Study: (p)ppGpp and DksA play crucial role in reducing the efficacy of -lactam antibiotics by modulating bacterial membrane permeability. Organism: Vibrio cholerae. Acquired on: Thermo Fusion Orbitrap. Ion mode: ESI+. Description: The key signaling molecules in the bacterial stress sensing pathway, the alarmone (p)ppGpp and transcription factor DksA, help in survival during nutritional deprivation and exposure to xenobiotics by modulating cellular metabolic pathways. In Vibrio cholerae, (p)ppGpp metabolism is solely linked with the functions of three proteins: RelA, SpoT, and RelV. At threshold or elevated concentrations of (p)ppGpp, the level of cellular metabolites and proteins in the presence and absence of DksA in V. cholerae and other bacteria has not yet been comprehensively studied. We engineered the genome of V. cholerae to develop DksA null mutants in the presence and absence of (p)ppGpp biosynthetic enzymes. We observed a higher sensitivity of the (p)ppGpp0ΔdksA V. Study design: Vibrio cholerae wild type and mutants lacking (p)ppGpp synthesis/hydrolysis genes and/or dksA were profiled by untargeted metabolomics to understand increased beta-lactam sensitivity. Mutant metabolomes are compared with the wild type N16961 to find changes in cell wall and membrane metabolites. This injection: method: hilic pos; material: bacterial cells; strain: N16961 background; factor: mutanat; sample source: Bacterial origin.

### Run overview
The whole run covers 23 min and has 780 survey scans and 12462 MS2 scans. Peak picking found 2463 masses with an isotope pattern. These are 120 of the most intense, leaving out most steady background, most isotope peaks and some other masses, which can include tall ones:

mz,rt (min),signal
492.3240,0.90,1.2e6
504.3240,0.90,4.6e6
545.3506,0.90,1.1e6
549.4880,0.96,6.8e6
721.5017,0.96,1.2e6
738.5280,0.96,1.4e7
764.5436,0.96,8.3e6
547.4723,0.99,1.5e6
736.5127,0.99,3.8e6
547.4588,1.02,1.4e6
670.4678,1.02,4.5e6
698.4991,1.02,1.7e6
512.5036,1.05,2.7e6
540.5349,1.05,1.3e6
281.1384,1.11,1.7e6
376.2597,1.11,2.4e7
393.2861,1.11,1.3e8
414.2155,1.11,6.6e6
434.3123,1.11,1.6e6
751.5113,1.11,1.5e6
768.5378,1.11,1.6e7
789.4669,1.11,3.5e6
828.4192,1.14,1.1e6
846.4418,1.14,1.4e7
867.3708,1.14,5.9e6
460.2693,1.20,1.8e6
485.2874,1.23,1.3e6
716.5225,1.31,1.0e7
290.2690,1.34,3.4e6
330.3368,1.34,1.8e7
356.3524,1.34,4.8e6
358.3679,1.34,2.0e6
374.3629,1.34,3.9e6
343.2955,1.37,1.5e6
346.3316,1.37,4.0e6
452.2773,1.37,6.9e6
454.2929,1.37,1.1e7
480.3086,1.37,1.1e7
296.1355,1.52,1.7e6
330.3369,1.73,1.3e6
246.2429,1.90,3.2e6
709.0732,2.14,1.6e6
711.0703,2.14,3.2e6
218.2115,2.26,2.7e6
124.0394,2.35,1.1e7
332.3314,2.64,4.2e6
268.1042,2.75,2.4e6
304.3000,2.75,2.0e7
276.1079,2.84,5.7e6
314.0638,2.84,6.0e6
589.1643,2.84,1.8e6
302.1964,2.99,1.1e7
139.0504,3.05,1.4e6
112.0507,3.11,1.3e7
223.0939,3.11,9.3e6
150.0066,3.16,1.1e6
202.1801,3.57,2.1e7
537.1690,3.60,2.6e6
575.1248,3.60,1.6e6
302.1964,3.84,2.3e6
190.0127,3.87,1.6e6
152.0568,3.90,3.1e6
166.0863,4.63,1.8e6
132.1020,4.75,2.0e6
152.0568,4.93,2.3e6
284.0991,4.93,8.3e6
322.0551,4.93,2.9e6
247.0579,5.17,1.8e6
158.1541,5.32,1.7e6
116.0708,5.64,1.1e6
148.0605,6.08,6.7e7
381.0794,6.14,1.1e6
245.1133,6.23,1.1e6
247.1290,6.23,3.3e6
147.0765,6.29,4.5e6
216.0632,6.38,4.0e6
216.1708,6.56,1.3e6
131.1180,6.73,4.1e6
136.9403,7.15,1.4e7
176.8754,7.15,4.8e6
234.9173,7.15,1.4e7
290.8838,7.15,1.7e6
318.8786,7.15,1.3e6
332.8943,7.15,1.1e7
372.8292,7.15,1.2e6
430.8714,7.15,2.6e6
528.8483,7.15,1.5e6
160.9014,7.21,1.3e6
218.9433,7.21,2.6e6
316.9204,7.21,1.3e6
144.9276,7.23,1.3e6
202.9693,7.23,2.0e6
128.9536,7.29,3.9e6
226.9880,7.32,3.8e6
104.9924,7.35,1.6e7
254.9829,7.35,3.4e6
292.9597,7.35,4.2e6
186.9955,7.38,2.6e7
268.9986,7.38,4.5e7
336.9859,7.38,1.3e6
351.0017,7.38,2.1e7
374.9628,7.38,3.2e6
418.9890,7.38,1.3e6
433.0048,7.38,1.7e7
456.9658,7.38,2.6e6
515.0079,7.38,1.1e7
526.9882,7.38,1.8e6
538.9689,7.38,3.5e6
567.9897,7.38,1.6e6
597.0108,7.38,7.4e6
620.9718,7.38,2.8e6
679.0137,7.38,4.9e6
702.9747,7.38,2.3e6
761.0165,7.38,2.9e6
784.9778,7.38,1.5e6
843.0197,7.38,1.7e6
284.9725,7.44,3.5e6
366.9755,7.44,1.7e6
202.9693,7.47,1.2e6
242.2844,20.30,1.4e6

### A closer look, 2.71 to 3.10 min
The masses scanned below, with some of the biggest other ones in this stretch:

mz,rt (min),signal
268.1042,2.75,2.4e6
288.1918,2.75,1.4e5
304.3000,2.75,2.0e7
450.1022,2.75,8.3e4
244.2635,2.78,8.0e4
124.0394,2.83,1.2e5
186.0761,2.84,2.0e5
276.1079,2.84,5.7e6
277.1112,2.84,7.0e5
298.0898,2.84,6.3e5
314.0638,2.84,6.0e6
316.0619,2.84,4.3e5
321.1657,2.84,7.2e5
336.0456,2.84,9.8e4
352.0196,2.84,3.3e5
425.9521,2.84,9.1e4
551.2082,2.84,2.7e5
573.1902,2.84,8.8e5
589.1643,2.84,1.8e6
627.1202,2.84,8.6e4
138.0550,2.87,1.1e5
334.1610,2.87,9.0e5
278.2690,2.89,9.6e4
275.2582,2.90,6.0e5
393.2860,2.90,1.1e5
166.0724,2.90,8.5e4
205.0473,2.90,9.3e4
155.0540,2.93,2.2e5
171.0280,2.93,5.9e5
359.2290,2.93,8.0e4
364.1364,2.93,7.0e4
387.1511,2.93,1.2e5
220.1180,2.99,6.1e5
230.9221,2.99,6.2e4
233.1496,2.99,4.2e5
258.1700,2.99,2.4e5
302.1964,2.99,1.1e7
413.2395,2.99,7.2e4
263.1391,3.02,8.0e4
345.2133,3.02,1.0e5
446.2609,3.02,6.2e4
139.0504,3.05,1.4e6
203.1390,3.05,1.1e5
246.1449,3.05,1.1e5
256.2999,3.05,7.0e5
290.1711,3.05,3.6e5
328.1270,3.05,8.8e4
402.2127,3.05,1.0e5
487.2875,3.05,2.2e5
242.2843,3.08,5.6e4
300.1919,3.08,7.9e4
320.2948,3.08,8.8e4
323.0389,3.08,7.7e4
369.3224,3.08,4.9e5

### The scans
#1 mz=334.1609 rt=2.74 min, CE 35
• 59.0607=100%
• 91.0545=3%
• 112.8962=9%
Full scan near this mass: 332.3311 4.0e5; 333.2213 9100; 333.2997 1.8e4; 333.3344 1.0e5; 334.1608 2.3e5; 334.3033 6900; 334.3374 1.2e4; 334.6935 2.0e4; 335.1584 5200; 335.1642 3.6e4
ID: Tentative composition C13H24N3O7+. The call may need more than this one scan.
Peaks:
59.0607 C2H7N2+

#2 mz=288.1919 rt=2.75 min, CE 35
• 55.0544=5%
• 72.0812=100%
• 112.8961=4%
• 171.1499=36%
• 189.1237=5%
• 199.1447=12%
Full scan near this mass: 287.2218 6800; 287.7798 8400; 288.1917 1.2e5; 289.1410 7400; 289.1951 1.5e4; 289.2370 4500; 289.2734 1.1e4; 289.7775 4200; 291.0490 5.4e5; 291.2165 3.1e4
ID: C13H26N3O4+; most likely C13H25N3O4 as [M+H]+. No structure assigned. Class: Polypeptides.
Possible structures for C13H25N3O4 [M+H]+ (probability):
Val-Val-Ala, CC(NC(=O)C(NC(=O)C(N)C(C)C)C(C)C)C(=O)O 27%
Val-Ala-Val, CC(NC(=O)C(N)C(C)C)C(=O)NC(C(=O)O)C(C)C 7%
none of these 66%
Peaks:
199.1447 C10H19N2O2+ loss of C3H7NO2
189.1237 C8H17N2O3+ loss of C5H9NO
171.1499 C9H19N2O+ loss of C4H7NO3
72.0812 C4H10N+
55.0544 C4H7+

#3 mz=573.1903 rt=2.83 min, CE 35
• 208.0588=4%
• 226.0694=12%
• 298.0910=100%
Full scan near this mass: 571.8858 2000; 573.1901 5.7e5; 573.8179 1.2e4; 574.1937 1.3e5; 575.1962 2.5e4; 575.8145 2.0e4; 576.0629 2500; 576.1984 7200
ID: C22H34N2NaO14+; most likely C11H17NO7 as [2M+Na]+. No structure assigned. This ion alone may not settle the call.
Peaks:
298.0910 C11H17NNaO7+
226.0694 C8H13NNaO5+
208.0588 C8H11NNaO4+

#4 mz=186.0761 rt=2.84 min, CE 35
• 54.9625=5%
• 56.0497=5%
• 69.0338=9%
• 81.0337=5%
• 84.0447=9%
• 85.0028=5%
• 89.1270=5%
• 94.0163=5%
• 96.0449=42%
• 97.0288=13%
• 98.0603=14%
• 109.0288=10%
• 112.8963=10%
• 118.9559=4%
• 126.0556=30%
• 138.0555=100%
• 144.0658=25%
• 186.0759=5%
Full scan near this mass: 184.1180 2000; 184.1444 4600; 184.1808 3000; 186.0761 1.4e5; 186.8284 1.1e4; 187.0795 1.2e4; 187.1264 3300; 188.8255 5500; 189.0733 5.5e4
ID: The ion is C8H12NO4+. Class: Organooxygen compounds.
Peaks:
186.0759 C8H12NO4+ (precursor)
144.0658 C6H10NO3+ loss of C2H2O
138.0555 C7H8NO2+ loss of CH4O2
126.0556 C6H8NO2+ loss of C2H4O2
109.0288 C6H5O2+ loss of C2H7NO2
98.0603 C5H8NO+ loss of C3H4O3
97.0288 C5H5O2+ loss of C3H7NO2
96.0449 C5H6NO+ loss of C3H6O3
84.0447 C4H6NO+ loss of C4H6O3
81.0337 C5H5O+ loss of C3H7NO3
69.0338 C4H5O+ loss of C4H7NO3
56.0497 C3H6N+ loss of C5H6O4

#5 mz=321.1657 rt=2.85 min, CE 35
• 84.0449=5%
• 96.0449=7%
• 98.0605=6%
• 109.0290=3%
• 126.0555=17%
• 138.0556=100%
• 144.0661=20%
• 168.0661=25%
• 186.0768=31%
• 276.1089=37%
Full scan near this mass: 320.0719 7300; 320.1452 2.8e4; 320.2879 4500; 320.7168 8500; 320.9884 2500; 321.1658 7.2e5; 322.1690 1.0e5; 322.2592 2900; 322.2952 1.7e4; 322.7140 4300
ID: The ion is C13H25N2O7+. Class: Organooxygen compounds.
Peaks:
276.1089 C11H18NO7+ loss of C2H7N
186.0768 C8H12NO4+ loss of C5H13NO3
168.0661 C8H10NO3+
144.0661 C6H10NO3+ loss of C7H15NO4
138.0556 C7H8NO2+
126.0555 C6H8NO2+ loss of C7H17NO5
98.0605 C5H8NO+
96.0449 C5H6NO+
84.0449 C4H6NO+

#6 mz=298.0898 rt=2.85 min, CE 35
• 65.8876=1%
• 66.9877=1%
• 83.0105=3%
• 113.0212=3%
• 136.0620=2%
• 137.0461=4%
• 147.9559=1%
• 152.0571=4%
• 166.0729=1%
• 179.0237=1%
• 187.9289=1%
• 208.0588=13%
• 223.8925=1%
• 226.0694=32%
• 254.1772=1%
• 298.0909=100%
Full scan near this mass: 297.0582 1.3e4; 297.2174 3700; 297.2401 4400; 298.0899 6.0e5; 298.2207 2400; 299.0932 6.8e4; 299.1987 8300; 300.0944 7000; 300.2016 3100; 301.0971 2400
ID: Elutes with scan 3, and together they fit one molecule, C11H17NO7, as [2M+Na]+ there and [M+Na]+ here. The ion is then C11H17NNaO7+.
Possible structures for C11H17NO7 [M+Na]+ (probability):
CC(O)=NC1C2OCC(O2)C(O)C1OC(C)C(=O)O 48%
CC(=O)NC1C2COC(O2)C(O)C1OC(C)C(=O)O 5%
none of these 47%
Peaks:
298.0909 C11H17NNaO7+ (precursor)
226.0694 C8H13NNaO5+ loss of C3H4O2
208.0588 C8H11NNaO4+ loss of C3H6O3
136.0620 C4H10NO4+ loss of C7H7NaO3
113.0212 C3H6NaO3+ loss of C8H11NO4
83.0105 C2H4NaO2+

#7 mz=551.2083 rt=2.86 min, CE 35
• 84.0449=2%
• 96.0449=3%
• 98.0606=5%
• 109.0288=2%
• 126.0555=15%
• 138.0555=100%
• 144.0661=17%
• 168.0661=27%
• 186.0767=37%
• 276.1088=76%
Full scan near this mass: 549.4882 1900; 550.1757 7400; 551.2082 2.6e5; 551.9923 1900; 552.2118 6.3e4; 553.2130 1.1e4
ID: Elutes with scan 3, and together they fit one molecule, C11H17NO7, as [2M+Na]+ there and [2M+H]+ here. The ion is then C22H35N2O14+.
Peaks:
276.1088 C11H18NO7+
186.0767 C8H12NO4+
168.0661 C8H10NO3+
144.0661 C6H10NO3+
138.0555 C7H8NO2+
126.0555 C6H8NO2+
98.0606 C5H8NO+

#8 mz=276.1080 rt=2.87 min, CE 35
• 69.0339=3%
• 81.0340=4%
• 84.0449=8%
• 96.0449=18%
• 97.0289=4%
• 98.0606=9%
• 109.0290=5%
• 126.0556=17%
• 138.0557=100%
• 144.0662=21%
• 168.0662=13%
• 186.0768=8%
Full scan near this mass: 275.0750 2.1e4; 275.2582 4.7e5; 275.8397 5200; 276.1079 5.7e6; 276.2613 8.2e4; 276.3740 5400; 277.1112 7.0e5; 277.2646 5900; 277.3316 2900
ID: Appears at about the same time as scan 3, and the two masses fit one molecule, C11H17NO7, as [2M+Na]+ there and [M+H]+ here. The ion is then C11H18NO7+.
Peaks:
186.0768 C8H12NO4+ loss of C3H6O3
168.0662 C8H10NO3+ loss of C3H8O4
144.0662 C6H10NO3+ loss of C5H8O4
138.0557 C7H8NO2+ loss of C4H10O5
126.0556 C6H8NO2+ loss of C5H10O5
109.0290 C6H5O2+ loss of C5H13NO5
98.0606 C5H8NO+ loss of C6H10O6
97.0289 C5H5O2+ loss of C6H13NO5
96.0449 C5H6NO+ loss of C6H12O6
84.0449 C4H6NO+ loss of C7H12O6

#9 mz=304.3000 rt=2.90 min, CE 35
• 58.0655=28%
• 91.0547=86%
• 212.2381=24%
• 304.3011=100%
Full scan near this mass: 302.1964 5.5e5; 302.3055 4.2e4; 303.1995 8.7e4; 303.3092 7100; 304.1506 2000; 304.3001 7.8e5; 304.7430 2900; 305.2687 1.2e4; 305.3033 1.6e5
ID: [M]+ of C21H38N: Benzododecinium, CCCCCCCCCCCC[N+](C)(C)Cc1ccccc1, or an isomer much like it. Class: Benzene and substituted derivatives.
Peaks:
304.3011 C21H38N+ (precursor)
212.2381 C14H30N+ loss of C7H8
91.0547 C7H7+
58.0655 C3H8N+

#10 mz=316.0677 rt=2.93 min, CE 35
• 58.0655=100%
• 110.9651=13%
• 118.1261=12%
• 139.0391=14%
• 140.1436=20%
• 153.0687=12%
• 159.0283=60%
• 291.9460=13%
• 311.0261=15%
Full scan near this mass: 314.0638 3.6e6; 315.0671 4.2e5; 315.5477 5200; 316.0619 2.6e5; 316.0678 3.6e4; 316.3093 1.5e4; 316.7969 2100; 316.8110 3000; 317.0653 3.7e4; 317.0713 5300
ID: Unknown. The spectrum may be mixed.

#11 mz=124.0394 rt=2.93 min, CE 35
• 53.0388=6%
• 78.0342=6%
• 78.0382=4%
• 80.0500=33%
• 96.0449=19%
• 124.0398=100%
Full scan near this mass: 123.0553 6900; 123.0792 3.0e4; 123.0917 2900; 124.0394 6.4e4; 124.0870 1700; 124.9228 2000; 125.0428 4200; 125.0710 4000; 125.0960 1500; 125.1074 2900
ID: [M+H]+ of C6H5NO2; best candidate, uncertain: nicotinic acid, O=C(O)c1cccnc1.
Possible structures for C6H5NO2 [M+H]+ (probability):
nicotinic acid, O=C(O)c1cccnc1 52%
Isonicotinic acid, O=C(O)c1ccncc1 12%
none of these 36%
Peaks:
124.0398 C6H6NO2+ (precursor)
96.0449 C5H6NO+ loss of CO
80.0500 C5H6N+ loss of CO2
78.0342 C5H4N+ loss of CH2O2
53.0388 C4H5+ loss of C2HNO2

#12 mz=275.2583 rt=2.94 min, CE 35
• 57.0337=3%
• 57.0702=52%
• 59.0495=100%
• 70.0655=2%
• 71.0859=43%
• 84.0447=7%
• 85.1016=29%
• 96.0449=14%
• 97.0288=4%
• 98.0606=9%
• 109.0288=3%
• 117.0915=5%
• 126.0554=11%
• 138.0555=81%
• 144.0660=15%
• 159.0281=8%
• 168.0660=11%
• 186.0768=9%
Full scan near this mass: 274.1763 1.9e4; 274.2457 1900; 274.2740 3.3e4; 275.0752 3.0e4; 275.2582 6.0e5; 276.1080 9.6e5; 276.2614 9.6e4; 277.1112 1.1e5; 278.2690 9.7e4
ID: C16H35O3+; most likely C16H34O3 as [M+H]+. No structure assigned.
Possible structures for C16H34O3 [M+H]+ (probability):
1-(1-decoxypropan-2-yloxy)propan-2-ol, CCCCCCCCCCOCC(C)OCC(C)O 34%
2-(2-decoxypropoxy)propan-1-ol, CCCCCCCCCCOC(C)COC(C)CO 6%
none of these 60%
Peaks:
117.0915 C6H13O2+ loss of C10H22O
85.1016 C6H13+ loss of C10H22O3
71.0859 C5H11+
59.0495 C3H7O+
57.0702 C4H9+

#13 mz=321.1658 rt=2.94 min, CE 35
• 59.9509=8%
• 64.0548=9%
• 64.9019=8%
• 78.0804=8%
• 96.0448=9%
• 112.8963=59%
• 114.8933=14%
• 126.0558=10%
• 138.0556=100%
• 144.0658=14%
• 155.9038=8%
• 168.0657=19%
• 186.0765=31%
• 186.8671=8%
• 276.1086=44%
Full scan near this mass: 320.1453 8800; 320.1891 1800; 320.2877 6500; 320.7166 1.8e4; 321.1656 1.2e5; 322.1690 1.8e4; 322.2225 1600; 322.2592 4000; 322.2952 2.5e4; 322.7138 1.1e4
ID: The ion is C13H25N2O7+. Class: Organooxygen compounds.
Peaks:
276.1086 C11H18NO7+ loss of C2H7N
186.0765 C8H12NO4+ loss of C5H13NO3
168.0657 C8H10NO3+
144.0658 C6H10NO3+ loss of C7H15NO4
138.0556 C7H8NO2+
126.0558 C6H8NO2+ loss of C7H17NO5
96.0448 C5H6NO+

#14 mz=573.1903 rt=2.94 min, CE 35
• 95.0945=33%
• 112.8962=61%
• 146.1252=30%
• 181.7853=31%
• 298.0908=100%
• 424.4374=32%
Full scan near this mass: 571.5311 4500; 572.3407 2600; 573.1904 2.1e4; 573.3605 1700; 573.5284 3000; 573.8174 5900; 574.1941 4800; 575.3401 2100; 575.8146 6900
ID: The ion is C22H34N2NaO14+. This ion alone may not settle the call.

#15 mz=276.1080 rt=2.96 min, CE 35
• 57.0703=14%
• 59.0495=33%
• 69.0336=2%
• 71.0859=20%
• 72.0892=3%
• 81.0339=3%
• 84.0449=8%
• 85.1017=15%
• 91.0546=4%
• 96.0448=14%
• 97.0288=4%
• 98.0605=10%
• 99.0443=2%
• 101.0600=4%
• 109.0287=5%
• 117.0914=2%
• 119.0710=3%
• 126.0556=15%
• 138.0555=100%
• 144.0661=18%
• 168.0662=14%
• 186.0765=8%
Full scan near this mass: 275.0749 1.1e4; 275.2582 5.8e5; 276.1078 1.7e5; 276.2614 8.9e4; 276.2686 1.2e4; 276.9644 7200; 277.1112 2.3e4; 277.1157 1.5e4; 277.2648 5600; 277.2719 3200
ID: Comes out with scan 3, and together they fit one molecule, C11H17NO7, as [2M+Na]+ there and [M+H]+ here. That would make the ion C11H18NO7+.
Peaks:
186.0765 C8H12NO4+ loss of C3H6O3
168.0662 C8H10NO3+ loss of C3H8O4
144.0661 C6H10NO3+ loss of C5H8O4
138.0555 C7H8NO2+ loss of C4H10O5
126.0556 C6H8NO2+ loss of C5H10O5
109.0287 C6H5O2+ loss of C5H13NO5
101.0600 C5H9O2+ loss of C6H9NO5
98.0605 C5H8NO+ loss of C6H10O6
97.0288 C5H5O2+ loss of C6H13NO5
96.0448 C5H6NO+ loss of C6H12O6
85.1017 C6H13+ loss of C5H5NO7
84.0449 C4H6NO+ loss of C7H12O6
71.0859 C5H11+
59.0495 C3H7O+
57.0703 C4H9+

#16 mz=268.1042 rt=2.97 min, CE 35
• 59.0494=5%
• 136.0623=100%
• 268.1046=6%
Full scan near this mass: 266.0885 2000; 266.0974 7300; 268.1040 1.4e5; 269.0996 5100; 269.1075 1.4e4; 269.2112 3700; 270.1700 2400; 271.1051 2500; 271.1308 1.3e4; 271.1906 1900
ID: The ion is C10H14N5O4+. A better scan would help confirm this.
Possible structures for C10H13N5O4 [M+H]+ (probability):
2-(hydroxymethyl)-5-(2-imino-1H-purin-9-yl)oxolane-3,4-diol, N=c1nc2c(c[nH]1)ncn2C1OC(CO)C(O)C1O 14%
Adenosine, Nc1ncnc2c1ncn2C1OC(CO)C(O)C1O 6%
2-(6-aminopurin-9-yl)-5-methoxyoxolane-3,4-diol, COC1OC(n2cnc3c(N)ncnc32)C(O)C1O 5%
none of these 75%
Peaks:
268.1046 C10H14N5O4+ (precursor)
136.0623 C5H6N5+ loss of C5H8O4
59.0494 C3H7O+

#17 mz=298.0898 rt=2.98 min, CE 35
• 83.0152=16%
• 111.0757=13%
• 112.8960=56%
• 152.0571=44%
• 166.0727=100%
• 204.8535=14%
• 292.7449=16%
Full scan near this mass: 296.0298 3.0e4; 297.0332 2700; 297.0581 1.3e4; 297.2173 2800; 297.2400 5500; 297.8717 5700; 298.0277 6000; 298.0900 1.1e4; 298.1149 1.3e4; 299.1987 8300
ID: Appears at about the same time as scan 3, and the two masses fit one molecule, C11H17NO7, as [2M+Na]+ there and [M+Na]+ here. The ion is then C11H17NNaO7+.

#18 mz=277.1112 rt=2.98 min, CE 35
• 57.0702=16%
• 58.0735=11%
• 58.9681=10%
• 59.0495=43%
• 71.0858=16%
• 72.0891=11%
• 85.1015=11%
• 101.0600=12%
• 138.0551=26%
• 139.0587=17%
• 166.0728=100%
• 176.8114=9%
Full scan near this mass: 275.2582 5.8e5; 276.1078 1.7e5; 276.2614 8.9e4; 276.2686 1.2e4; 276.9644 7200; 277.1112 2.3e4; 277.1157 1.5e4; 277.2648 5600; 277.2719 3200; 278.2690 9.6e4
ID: The ion is C11H18NO7+. The selected precursor is its M+1 isotope peak. The spectrum may be mixed.

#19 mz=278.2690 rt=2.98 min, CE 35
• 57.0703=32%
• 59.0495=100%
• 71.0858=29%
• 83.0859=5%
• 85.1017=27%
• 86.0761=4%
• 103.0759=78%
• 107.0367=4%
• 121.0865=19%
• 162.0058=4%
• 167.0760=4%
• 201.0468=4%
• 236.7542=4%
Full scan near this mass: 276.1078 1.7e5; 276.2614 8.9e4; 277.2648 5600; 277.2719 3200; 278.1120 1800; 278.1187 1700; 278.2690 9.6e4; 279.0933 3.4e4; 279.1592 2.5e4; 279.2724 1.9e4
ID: [M+NH4]+ of C15H32O3; a weak lead is 1-[2-(2-methoxyethoxy)ethoxy]decane, CCCCCCCCCCOCCOCCOC or something close to it. Class: Organooxygen compounds.
Peaks:
121.0865 C5H13O3+ loss of C10H23N
103.0759 C5H11O2+
85.1017 C6H13+
83.0859 C6H11+
71.0858 C5H11+
59.0495 C3H7O+
57.0703 C4H9+

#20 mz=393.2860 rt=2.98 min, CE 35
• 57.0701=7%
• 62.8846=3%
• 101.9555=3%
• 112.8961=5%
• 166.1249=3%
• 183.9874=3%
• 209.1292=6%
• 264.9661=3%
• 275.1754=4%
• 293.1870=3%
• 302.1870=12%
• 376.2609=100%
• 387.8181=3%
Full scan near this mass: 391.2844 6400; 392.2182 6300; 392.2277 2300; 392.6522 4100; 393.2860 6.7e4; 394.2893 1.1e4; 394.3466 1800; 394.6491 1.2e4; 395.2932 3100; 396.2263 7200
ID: [M+NH4]+ of C21H33N3O3; a weak lead is CC(C)(C)C(=O)Nc1cc(NC(=O)C(C)(C)C)cc(NC(=O)C(C)(C)C)c1 or something close to it. Class: Benzene and substituted derivatives.
Possible structures for C21H33N3O3 [M+NH4]+ (probability):
CC(C)(C)C(=O)Nc1cc(NC(=O)C(C)(C)C)cc(NC(=O)C(C)(C)C)c1 36%
none of these 64%
Peaks:
376.2609 C21H34N3O3+ loss of NH3
209.1292 C11H17N2O2+ loss of C10H20N2O
57.0701 C4H9+

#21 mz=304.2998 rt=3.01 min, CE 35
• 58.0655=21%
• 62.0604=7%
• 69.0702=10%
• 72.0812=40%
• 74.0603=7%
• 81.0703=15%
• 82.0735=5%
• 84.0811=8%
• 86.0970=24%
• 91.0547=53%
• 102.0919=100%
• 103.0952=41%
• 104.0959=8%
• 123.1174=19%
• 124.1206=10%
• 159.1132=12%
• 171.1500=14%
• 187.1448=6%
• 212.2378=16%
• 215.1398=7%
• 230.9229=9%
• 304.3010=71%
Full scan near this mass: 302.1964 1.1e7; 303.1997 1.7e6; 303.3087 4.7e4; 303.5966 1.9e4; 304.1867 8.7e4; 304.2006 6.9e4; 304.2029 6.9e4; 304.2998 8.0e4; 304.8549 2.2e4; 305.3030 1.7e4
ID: Tentative composition C21H38N+. The spectrum may be mixed.
Peaks:
304.3010 C21H38N+ (precursor)
212.2378 C14H30N+ loss of C7H8
123.1174 C9H15+ loss of C12H23N
91.0547 C7H7+
86.0970 C5H12N+
84.0811 C5H10N+
81.0703 C6H9+
72.0812 C4H10N+
69.0702 C5H9+
58.0655 C3H8N+

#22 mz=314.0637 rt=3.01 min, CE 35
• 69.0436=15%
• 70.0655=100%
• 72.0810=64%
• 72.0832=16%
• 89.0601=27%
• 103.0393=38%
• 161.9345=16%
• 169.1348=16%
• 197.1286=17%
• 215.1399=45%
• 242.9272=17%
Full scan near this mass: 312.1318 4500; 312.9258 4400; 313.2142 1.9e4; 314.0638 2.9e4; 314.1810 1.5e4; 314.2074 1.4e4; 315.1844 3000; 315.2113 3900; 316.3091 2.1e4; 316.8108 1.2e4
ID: Elutes with scan 3, and the two masses fit one molecule, C11H17NO7, as [2M+Na]+ there and [M+K]+ here. That would make the ion C11H17KNO7+.
Peaks:
103.0393 C4H7O3+
89.0601 C4H9O2+
72.0810 C4H10N+
70.0655 C4H8N+

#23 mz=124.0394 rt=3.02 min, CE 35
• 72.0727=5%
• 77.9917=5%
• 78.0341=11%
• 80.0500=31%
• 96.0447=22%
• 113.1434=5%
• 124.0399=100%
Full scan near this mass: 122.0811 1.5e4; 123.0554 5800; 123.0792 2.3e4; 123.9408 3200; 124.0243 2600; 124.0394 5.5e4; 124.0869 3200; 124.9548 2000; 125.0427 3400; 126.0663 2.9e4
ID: Likely nicotinic acid, O=C(O)c1cccnc1 or a close isomer (C6H5NO2, [M+H]+). Class: Pyridines and derivatives.
Possible structures for C6H5NO2 [M+H]+ (probability):
nicotinic acid, O=C(O)c1cccnc1 46%
Isonicotinic acid, O=C(O)c1ccncc1 7%
1,4-dihydrofuro[3,4-b]pyrrol-6-one, O=C1OCc2cc[nH]c21 3%
none of these 44%
Peaks:
124.0399 C6H6NO2+ (precursor)
96.0447 C5H6NO+ loss of CO
80.0500 C5H6N+ loss of CO2
78.0341 C5H4N+ loss of CH2O2

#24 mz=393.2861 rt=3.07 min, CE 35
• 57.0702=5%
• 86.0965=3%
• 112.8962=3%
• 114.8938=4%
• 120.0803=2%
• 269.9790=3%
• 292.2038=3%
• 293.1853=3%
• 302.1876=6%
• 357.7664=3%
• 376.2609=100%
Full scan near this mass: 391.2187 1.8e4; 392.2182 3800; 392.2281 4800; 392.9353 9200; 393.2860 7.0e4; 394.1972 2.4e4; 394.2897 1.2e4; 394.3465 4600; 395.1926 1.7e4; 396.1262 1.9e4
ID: [M+NH4]+ of C21H33N3O3; a weak lead is CC(C)(C)C(=O)Nc1cc(NC(=O)C(C)(C)C)cc(NC(=O)C(C)(C)C)c1 or something close to it. Class: Benzene and substituted derivatives.
Possible structures for C21H33N3O3 [M+NH4]+ (probability):
CC(C)(C)C(=O)Nc1cc(NC(=O)C(C)(C)C)cc(NC(=O)C(C)(C)C)c1 36%
none of these 64%
Peaks:
376.2609 C21H34N3O3+ loss of NH3
57.0702 C4H9+

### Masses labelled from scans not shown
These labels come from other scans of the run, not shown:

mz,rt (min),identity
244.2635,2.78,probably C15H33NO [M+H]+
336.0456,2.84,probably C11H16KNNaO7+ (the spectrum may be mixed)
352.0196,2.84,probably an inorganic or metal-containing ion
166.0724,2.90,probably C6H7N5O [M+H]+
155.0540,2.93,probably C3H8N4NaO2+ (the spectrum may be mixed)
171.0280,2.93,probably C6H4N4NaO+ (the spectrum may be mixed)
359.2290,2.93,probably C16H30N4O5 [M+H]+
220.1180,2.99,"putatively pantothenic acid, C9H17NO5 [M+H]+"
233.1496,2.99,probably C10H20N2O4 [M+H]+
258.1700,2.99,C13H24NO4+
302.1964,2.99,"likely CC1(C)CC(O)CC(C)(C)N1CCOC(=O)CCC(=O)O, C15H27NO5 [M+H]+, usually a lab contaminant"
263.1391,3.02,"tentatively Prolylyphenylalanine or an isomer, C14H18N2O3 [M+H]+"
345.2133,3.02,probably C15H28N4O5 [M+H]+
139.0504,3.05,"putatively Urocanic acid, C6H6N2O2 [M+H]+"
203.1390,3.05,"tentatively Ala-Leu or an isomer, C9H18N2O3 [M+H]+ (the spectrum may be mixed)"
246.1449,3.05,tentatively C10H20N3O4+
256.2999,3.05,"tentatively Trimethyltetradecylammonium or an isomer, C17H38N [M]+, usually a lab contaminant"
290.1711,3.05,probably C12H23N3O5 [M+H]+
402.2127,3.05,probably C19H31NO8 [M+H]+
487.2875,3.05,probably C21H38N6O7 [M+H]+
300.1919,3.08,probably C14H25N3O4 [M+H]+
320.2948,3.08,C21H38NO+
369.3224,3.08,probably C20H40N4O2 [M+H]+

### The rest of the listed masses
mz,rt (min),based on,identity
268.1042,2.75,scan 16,probably C10H14N5O4+
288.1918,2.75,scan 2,probably C13H25N3O4 [M+H]+
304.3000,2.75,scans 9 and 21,"Benzododecinium or an isomer, C21H38N [M]+, usually a lab contaminant"
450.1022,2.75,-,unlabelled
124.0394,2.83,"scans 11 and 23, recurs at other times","likely nicotinic acid or an isomer, C6H5NO2 [M+H]+ (perhaps background, or a peak's tail)"
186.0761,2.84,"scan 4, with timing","C8H12NO4+, probably an in-source fragment of the molecule that gives 321.1657 (C13H25N2O7+)"
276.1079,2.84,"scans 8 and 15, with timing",probably [M+H]+ of the molecule that gives 298.0898 (C11H17NO7)
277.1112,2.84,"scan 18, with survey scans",probably an isotope peak of 276.1079
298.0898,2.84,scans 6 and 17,probably C11H17NO7 [M+Na]+
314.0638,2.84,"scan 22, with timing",probably [M+K]+ of the molecule that gives 298.0898 (C11H17NO7)
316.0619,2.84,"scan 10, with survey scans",probably an isotope peak of 314.0638
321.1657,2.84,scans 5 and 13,C13H25N2O7+
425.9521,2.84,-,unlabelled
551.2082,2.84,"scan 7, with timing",probably [2M+H]+ of the molecule that gives 298.0898 (C11H17NO7)
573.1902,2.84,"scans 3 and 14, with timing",probably [2M+Na]+ of the molecule that gives 298.0898 (C11H17NO7)
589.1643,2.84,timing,probably [2M+K]+ of the molecule that gives 298.0898 (C11H17NO7)
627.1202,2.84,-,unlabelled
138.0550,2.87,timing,probably an in-source fragment of the molecule that gives 321.1657 (C13H25N2O7+)
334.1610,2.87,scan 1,tentatively C13H24N3O7+
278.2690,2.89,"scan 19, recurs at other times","tentatively 1-[2-(2-methoxyethoxy)ethoxy]decane or an isomer, C15H32O3 [M+NH4]+, usually a lab contaminant (perhaps background, or a peak's tail)"
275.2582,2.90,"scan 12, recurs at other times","probably C16H34O3 [M+H]+ (perhaps background, or a peak's tail)"
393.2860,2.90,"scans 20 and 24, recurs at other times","tentatively CC(C)(C)C(=O)Nc1cc(NC(=O)C(C)(C)C)cc(NC(=O)C(C)(C)C)c1 or an isomer, C21H33N3O3 [M+NH4]+, usually a lab contaminant (perhaps background, or a peak's tail)"
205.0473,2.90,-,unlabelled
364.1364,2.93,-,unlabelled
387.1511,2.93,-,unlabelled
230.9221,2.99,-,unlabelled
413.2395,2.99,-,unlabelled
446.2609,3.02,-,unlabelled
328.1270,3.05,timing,probably [M+K]+ of the molecule that gives 290.1711 (C12H23N3O5)
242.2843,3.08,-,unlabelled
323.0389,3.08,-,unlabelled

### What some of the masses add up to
- At 2.84 min, 6 masses probably come from one molecule, C11H17NO7: 298.0898 [M+Na]+, 276.1079 [M+H]+, 314.0638 [M+K]+, 551.2082 [2M+H]+, 573.1902 [2M+Na]+ and 589.1643 [2M+K]+.
- At 3.05 min, 2 masses probably come from one molecule, C12H23N3O5: 290.1711 [M+H]+ and 328.1270 [M+K]+.